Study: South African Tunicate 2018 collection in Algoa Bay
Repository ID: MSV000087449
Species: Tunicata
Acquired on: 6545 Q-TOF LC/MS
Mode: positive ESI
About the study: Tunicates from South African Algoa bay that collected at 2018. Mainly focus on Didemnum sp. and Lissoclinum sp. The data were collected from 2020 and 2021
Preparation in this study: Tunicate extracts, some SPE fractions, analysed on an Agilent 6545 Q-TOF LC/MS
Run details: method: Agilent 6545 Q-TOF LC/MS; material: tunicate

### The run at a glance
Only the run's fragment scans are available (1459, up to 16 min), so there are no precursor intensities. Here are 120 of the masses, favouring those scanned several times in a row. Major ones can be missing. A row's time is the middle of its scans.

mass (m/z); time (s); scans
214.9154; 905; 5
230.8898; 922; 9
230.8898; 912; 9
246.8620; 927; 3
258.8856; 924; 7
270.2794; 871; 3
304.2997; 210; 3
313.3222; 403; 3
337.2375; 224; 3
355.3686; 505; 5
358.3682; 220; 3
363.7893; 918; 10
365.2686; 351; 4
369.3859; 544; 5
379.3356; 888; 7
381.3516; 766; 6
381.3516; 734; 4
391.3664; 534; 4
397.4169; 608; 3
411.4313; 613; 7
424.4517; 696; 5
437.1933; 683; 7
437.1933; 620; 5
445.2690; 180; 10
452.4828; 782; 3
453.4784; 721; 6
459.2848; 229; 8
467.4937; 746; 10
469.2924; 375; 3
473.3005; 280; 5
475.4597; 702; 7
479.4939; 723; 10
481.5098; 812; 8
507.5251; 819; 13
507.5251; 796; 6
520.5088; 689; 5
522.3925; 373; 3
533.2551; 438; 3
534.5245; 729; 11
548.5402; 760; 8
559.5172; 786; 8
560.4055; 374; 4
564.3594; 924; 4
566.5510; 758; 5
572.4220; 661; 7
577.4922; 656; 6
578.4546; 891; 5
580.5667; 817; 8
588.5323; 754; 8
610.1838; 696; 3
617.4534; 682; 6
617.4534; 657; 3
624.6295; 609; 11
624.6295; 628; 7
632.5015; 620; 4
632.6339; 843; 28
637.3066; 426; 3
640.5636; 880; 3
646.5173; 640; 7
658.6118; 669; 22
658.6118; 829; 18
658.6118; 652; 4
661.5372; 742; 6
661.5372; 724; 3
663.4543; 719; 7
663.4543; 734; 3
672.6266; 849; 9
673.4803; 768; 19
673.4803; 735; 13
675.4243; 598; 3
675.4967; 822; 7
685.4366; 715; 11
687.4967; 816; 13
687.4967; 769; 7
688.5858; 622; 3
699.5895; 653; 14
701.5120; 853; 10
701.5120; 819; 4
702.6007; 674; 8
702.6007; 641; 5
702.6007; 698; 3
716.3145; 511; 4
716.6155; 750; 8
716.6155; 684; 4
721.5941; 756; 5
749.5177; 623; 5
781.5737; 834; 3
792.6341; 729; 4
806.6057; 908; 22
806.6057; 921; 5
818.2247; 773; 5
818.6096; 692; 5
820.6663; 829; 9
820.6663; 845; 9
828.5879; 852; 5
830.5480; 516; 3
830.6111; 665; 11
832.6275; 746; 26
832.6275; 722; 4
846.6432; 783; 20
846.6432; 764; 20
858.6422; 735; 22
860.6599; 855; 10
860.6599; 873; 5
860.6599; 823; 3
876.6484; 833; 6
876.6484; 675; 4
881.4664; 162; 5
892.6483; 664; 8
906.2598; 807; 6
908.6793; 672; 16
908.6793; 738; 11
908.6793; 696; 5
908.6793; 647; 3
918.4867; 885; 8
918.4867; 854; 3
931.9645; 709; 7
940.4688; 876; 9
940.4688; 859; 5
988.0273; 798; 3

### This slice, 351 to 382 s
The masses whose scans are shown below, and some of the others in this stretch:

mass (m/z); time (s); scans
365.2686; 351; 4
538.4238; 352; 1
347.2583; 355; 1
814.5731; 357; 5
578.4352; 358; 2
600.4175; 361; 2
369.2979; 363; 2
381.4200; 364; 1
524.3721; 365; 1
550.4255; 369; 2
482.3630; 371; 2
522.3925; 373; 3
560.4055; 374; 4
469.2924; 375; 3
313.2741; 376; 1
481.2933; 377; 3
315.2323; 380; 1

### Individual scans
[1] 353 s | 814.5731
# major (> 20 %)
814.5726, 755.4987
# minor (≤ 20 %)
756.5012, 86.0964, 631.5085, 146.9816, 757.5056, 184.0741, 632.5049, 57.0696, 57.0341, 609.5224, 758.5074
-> Likely the lipid PC O-38:6 (C46H82NO7P, [M+Na]+). Estimated probability 0.78.
Peak assignments:
  814.5726 = precursor
  756.5012 = C43H74NaO7P+•
  755.4987 = C43H73NaO7P+ (C3H9N lost)
  146.9816 = C2H5NaO4P+
  86.0964 = C5H12N+
  57.0696 = C4H9+
  57.0341 = C3H5O+

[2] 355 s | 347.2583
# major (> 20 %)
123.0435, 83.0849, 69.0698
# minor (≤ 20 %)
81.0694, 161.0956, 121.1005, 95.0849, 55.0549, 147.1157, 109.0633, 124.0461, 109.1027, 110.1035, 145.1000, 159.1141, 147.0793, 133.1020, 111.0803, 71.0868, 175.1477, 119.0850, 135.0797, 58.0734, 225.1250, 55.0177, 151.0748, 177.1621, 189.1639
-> Composition C22H35O3+; not identified further. Estimated probability 0.99.
Peak assignments:
  189.1639 = C14H21+
  175.1477 = C13H19+
  161.0956 = C11H13O+
  151.0748 = C9H11O2+
  147.1157 = C11H15+
  147.0793 = C10H11O+
  145.1000 = C11H13+
  135.0797 = C9H11O+
  123.0435 = C7H7O2+
  121.1005 = C9H13+
  119.0850 = C9H11+
  111.0803 = C7H11O+
  95.0849 = C7H11+
  83.0849 = C6H11+
  81.0694 = C6H9+
  69.0698 = C5H9+
  55.0549 = C4H7+
  55.0177 = C3H3O+
Candidates for C22H38O5 [M+H-2H2O]+, with the chance of each:
  misoprostol, CCCCC(C)(O)CC=CC1C(O)CC(=O)C1CCCCCCC(=O)OC 21%
  other 79%

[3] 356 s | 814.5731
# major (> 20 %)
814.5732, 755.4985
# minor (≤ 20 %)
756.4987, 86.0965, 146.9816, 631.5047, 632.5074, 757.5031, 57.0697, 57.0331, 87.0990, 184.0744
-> Likely the lipid PC O-38:6 (C46H82NO7P, [M+Na]+). Estimated probability 0.78.
Peak assignments:
  814.5732 = precursor
  755.4985 = C43H73NaO7P+ (C3H9N lost)
  146.9816 = C2H5NaO4P+
  86.0965 = C5H12N+
  57.0697 = C4H9+
  57.0331 = C3H5O+

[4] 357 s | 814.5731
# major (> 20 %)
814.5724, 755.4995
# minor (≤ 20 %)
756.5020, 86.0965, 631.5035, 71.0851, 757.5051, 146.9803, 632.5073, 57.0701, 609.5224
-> Likely the lipid PC O-38:6 (C46H82NO7P, [M+Na]+). Estimated probability 0.78.
Peak assignments:
  814.5724 = precursor
  756.5020 = C43H74NaO7P+•
  755.4995 = C43H73NaO7P+ (C3H9N lost)
  86.0965 = C5H12N+
  71.0851 = C5H11+
  57.0701 = C4H9+

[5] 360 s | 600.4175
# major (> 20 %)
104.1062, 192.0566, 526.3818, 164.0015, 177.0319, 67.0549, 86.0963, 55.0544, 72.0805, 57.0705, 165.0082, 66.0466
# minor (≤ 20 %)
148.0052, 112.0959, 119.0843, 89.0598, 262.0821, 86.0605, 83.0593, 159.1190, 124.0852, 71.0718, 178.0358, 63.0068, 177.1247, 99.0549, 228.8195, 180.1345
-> Small ions: 104.1062 C5H14NO+, 99.0549 C4H7N2O+, 89.0598 C4H9O2+, 86.0963 C5H12N+, 86.0605 C4H8NO+, 72.0805 C4H10N+, 67.0549 C5H7+, 57.0705 C4H9+, 55.0544 C4H7+. Often a marker: 104.1062 (choline), 89.0598 (polyethylene glycol unit); isomers are possible.

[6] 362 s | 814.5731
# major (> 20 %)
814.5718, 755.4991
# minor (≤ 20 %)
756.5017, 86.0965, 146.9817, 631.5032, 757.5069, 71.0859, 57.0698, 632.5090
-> Likely the lipid PC O-38:6 (C46H82NO7P, [M+Na]+). Estimated probability 0.78.
Peak assignments:
  814.5718 = precursor
  756.5017 = C43H74NaO7P+•
  755.4991 = C43H73NaO7P+ (C3H9N lost)
  146.9817 = C2H5NaO4P+
  86.0965 = C5H12N+
  71.0859 = C5H11+
  57.0698 = C4H9+

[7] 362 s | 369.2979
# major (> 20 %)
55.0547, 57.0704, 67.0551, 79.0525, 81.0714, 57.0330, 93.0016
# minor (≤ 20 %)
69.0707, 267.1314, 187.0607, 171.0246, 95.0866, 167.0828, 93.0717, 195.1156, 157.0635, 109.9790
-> Small ions: 57.0704 C4H9+, 57.0330 C3H5O+, 55.0547 C4H7+.

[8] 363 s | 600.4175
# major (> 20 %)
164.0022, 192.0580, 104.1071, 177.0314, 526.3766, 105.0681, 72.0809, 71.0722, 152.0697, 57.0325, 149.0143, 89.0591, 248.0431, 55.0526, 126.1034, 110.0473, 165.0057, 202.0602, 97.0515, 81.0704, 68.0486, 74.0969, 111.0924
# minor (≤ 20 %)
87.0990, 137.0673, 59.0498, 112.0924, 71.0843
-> Small ions: 104.1071 C5H14NO+, 89.0591 C4H9O2+, 81.0704 C6H9+, 74.0969 C4H12N+, 72.0809 C4H10N+, 68.0486 C4H6N+, 59.0498 C3H7O+, 57.0325 C3H5O+. Often a marker: 104.1071 (choline), 89.0591 (polyethylene glycol unit); isomers are possible.

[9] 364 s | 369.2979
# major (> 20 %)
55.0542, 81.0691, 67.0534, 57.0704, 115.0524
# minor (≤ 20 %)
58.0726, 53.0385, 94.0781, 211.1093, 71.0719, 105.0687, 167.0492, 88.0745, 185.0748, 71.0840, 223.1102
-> Small ions: 81.0691 C6H9+, 67.0534 C5H7+, 57.0704 C4H9+, 55.0542 C4H7+, 53.0385 C4H5+. Tentative formulas, best first: C22H41O4+ 0.30.

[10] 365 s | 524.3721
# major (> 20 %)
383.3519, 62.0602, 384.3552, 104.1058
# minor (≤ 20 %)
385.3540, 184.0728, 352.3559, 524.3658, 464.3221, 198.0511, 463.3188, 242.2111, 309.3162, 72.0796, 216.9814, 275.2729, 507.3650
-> Best ion formula, uncertain: C26H55NO7P+. Estimated probability 0.86. Likely class: Glycerophospholipids. This scan alone may not settle the call.
Peak assignments:
  524.3658 = precursor
  463.3188 = C24H48O6P+ (C2H7NO lost)
  383.3519 = C24H47O3+
  352.3559 = C23H46NO+
  309.3162 = C21H41O+
  275.2729 = C20H35+
  242.2111 = C14H28NO2+
  198.0511 = C5H13NO5P+
  184.0728 = C5H15NO4P+
  62.0602 = C2H8NO+

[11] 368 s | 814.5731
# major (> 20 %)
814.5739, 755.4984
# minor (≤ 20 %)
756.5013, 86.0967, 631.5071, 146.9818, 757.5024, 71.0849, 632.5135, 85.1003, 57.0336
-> Likely the lipid PC O-38:6 (C46H82NO7P, [M+Na]+). Estimated probability 0.78.
Peak assignments:
  814.5739 = precursor
  755.4984 = C43H73NaO7P+ (C3H9N lost)
  146.9818 = C2H5NaO4P+
  86.0967 = C5H12N+
  85.1003 = C6H13+
  71.0849 = C5H11+
  57.0336 = C3H5O+

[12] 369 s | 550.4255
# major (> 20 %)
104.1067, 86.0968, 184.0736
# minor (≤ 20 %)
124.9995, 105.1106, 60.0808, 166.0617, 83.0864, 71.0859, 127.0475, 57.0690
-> Likely the lipid LPC O-21:1 (C29H60NO6P, [M+H]+). Estimated probability 0.76.
Peak assignments:
  184.0736 = C5H15NO4P+
  166.0617 = C5H13NO3P+
  124.9995 = C2H6O4P+
  104.1067 = C5H14NO+
  86.0968 = C5H12N+
  83.0864 = C6H11+
  71.0859 = C5H11+
  60.0808 = C3H10N+
  57.0690 = C4H9+

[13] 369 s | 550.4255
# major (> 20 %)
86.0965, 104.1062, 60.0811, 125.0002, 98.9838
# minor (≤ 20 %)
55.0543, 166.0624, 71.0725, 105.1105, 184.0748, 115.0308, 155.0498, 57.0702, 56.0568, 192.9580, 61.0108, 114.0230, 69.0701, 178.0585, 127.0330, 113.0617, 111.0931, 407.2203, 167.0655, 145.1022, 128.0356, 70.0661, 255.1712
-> Likely the lipid LPC O-21:1 (C29H60NO6P, [M+H]+). This scan alone may not settle the call. Estimated probability 0.75.
Peak assignments:
  255.1712 = C11H28O4P+
  166.0624 = C5H13NO3P+
  155.0498 = C11H7O+
  125.0002 = C2H6O4P+
  104.1062 = C5H14NO+
  98.9838 = H4O4P+
  86.0965 = C5H12N+
  69.0701 = C5H9+
  60.0811 = C3H10N+
  57.0702 = C4H9+
  55.0543 = C4H7+

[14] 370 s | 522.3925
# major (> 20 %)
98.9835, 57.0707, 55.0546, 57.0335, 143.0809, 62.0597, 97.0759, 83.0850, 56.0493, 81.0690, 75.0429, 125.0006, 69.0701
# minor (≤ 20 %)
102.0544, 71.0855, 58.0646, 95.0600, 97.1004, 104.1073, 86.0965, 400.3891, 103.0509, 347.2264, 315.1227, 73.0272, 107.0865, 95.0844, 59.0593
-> Tentatively the lipid LPE O-22:1 (C27H56NO6P, [M+H]+). This scan alone may not settle the call. Estimated probability 0.52.
Peak assignments:
  125.0006 = C2H6O4P+
  104.1073 = C5H14NO+
  102.0544 = C4H8NO2+
  98.9835 = H4O4P+
  97.1004 = C7H13+
  95.0844 = C7H11+
  86.0965 = C5H12N+
  83.0850 = C6H11+
  81.0690 = C6H9+
  71.0855 = C5H11+
  69.0701 = C5H9+
  62.0597 = C2H8NO+
  58.0646 = C3H8N+
  57.0707 = C4H9+
  57.0335 = C3H5O+
  56.0493 = C3H6N+
  55.0546 = C4H7+

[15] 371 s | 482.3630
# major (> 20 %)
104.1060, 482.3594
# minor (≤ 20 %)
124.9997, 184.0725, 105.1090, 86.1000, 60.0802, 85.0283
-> Level 3: C24H52NO6P | [M+H]+ | LPC O-16:0 or isomer. Compound class: ether lysophosphatidylcholine.
Peak assignments:
  482.3594 = precursor
  184.0725 = C5H15NO4P+
  124.9997 = C2H6O4P+
  104.1060 = C5H14NO+
  60.0802 = C3H10N+

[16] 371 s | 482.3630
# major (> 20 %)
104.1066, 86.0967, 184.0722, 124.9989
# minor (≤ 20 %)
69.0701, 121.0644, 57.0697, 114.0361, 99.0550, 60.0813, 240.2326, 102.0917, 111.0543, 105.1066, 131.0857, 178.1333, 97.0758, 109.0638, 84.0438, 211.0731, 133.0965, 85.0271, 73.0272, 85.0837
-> Level 3: C24H52NO6P | [M+H]+ | LPC O-16:0 or isomer. (ether lysophosphatidylcholine).
Peak assignments:
  184.0722 = C5H15NO4P+
  124.9989 = C2H6O4P+
  104.1066 = C5H14NO+
  86.0967 = C5H12N+
  60.0813 = C3H10N+
  57.0697 = C4H9+

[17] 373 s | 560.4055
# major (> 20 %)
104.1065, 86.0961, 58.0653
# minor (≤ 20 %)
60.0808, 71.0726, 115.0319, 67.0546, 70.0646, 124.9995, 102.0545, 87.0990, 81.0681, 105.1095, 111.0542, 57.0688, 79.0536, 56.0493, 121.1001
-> Likely formula C28H60NO6P ([M+Na]+, ion C28H60NNaO6P+). Another ion of the same compound would help confirm this. Estimated probability 0.85.
Peak assignments:
  121.1001 = C9H13+
  104.1065 = C5H14NO+
  102.0545 = C4H8NO2+
  86.0961 = C5H12N+
  79.0536 = C6H7+
  70.0646 = C4H8N+
  67.0546 = C5H7+
  60.0808 = C3H10N+
  58.0653 = C3H8N+
  57.0688 = C4H9+
  56.0493 = C3H6N+

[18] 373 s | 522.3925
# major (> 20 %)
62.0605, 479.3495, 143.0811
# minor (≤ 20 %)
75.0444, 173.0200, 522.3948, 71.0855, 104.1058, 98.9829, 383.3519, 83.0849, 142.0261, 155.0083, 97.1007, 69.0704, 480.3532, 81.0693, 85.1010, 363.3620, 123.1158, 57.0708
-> Tentatively the lipid LPE O-22:1 (C27H56NO6P, [M+H]+). Estimated probability 0.56.
Peak assignments:
  522.3948 = precursor
  479.3495 = C25H52O6P+ (C2H5N lost)
  383.3519 = C24H47O3+
  363.3620 = C25H47O+
  173.0200 = C3H10O6P+
  142.0261 = C2H9NO4P+
  123.1158 = C9H15+
  97.1007 = C7H13+
  85.1010 = C6H13+
  83.0849 = C6H11+
  81.0693 = C6H9+
  75.0444 = C3H7O2+
  71.0855 = C5H11+
  69.0704 = C5H9+
  62.0605 = C2H8NO+

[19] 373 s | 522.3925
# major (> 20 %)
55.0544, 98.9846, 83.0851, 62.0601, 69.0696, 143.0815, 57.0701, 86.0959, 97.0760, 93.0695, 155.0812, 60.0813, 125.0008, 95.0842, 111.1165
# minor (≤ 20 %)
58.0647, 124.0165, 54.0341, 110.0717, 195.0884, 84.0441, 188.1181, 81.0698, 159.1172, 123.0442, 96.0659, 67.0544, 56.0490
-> Tentatively the lipid LPE O-22:1 (C27H56NO6P, [M+H]+). This scan alone may not settle the call. Estimated probability 0.52.
Peak assignments:
  195.0884 = C10H13NO3+•
  159.1172 = C12H15+
  124.0165 = C2H7NO3P+
  123.0442 = C7H7O2+
  111.1165 = C8H15+
  98.9846 = H4O4P+
  93.0695 = C7H9+
  86.0959 = C5H12N+
  84.0441 = C4H6NO+
  83.0851 = C6H11+
  81.0698 = C6H9+
  69.0696 = C5H9+
  67.0544 = C5H7+
  62.0601 = C2H8NO+
  60.0813 = C3H10N+
  58.0647 = C3H8N+
  57.0701 = C4H9+
  56.0490 = C3H6N+
  55.0544 = C4H7+
  54.0341 = C3H4N+

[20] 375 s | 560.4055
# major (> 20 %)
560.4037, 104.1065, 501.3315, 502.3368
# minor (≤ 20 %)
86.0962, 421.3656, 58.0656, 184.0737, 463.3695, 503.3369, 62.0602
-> Likely the lipid LPC O-20:0 (C28H60NO6P, [M+Na]+). Estimated probability 0.74.
Peak assignments:
  560.4037 = precursor
  501.3315 = C25H51NaO6P+ (C3H9N lost)
  104.1065 = C5H14NO+
  86.0962 = C5H12N+
  62.0602 = C2H8NO+
  58.0656 = C3H8N+

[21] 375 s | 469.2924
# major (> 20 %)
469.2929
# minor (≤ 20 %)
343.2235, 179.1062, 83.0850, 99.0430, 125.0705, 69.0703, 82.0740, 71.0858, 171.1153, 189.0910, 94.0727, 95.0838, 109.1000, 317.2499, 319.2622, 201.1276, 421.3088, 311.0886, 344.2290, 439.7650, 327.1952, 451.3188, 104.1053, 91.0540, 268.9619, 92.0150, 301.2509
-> Likely formula C27H42O5 ([M+Na]+, ion C27H42NaO5+). This scan alone may not settle the call. Estimated probability 0.79.
Peak assignments:
  469.2929 = precursor
  343.2235 = C20H32NaO3+
  327.1952 = C21H27O3+
  319.2622 = C21H35O2+
  201.1276 = C14H17O+
  189.0910 = C12H13O2+
  179.1062 = C11H15O2+
  109.1000 = C8H13+
  99.0430 = C5H7O2+
  91.0540 = C7H7+
  83.0850 = C6H11+
  71.0858 = C5H11+
  69.0703 = C5H9+

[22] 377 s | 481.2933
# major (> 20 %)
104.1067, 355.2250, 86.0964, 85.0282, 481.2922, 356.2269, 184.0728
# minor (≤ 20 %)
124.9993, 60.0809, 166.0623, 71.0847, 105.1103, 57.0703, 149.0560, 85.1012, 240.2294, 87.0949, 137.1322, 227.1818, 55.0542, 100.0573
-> Small ions: 104.1067 C5H14NO+, 86.0964 C5H12N+, 85.1012 C6H13+, 85.0282 C4H5O2+, 71.0847 C5H11+, 60.0809 C3H10N+, 57.0703 C4H9+. Often a marker: 104.1067 (choline), 85.0282 (the acylcarnitine marker); isomers are possible.

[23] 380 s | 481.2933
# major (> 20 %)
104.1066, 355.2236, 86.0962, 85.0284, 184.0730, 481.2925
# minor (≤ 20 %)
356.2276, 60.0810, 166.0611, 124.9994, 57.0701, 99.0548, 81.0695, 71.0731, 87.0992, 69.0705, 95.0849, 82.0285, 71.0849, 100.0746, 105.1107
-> Small ions: 104.1066 C5H14NO+, 99.0548 C4H7N2O+, 95.0849 C7H11+, 86.0962 C5H12N+, 85.0284 C4H5O2+, 82.0285 C4H4NO+, 81.0695 C6H9+, 69.0705 C5H9+, 60.0810 C3H10N+, 57.0701 C4H9+. Often a marker: 104.1066 (choline), 85.0284 (the acylcarnitine marker); isomers are possible.

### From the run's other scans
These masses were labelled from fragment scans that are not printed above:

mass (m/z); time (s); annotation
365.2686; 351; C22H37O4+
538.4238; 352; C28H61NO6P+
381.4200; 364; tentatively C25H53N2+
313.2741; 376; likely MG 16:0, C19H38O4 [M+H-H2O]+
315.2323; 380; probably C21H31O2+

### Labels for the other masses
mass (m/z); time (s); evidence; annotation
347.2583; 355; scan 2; C22H35O3+
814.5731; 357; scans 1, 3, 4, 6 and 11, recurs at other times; likely PC O-38:6, C46H82NO7P [M+Na]+ (perhaps background, or a peak's tail)
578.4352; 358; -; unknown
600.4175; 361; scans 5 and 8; unknown
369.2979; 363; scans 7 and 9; unknown
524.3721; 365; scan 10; tentatively C26H55NO7P+
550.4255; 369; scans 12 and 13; likely LPC O-21:1, C29H60NO6P [M+H]+
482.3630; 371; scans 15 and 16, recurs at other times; tentatively LPC O-16:0 or an isomer, C24H52NO6P [M+H]+ (perhaps background, or a peak's tail)
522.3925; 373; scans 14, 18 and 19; tentatively LPE O-22:1, C27H56NO6P [M+H]+
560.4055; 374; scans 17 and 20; likely LPC O-20:0, C28H60NO6P [M+Na]+
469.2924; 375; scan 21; probably C27H42O5 [M+Na]+
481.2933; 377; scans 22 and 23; unknown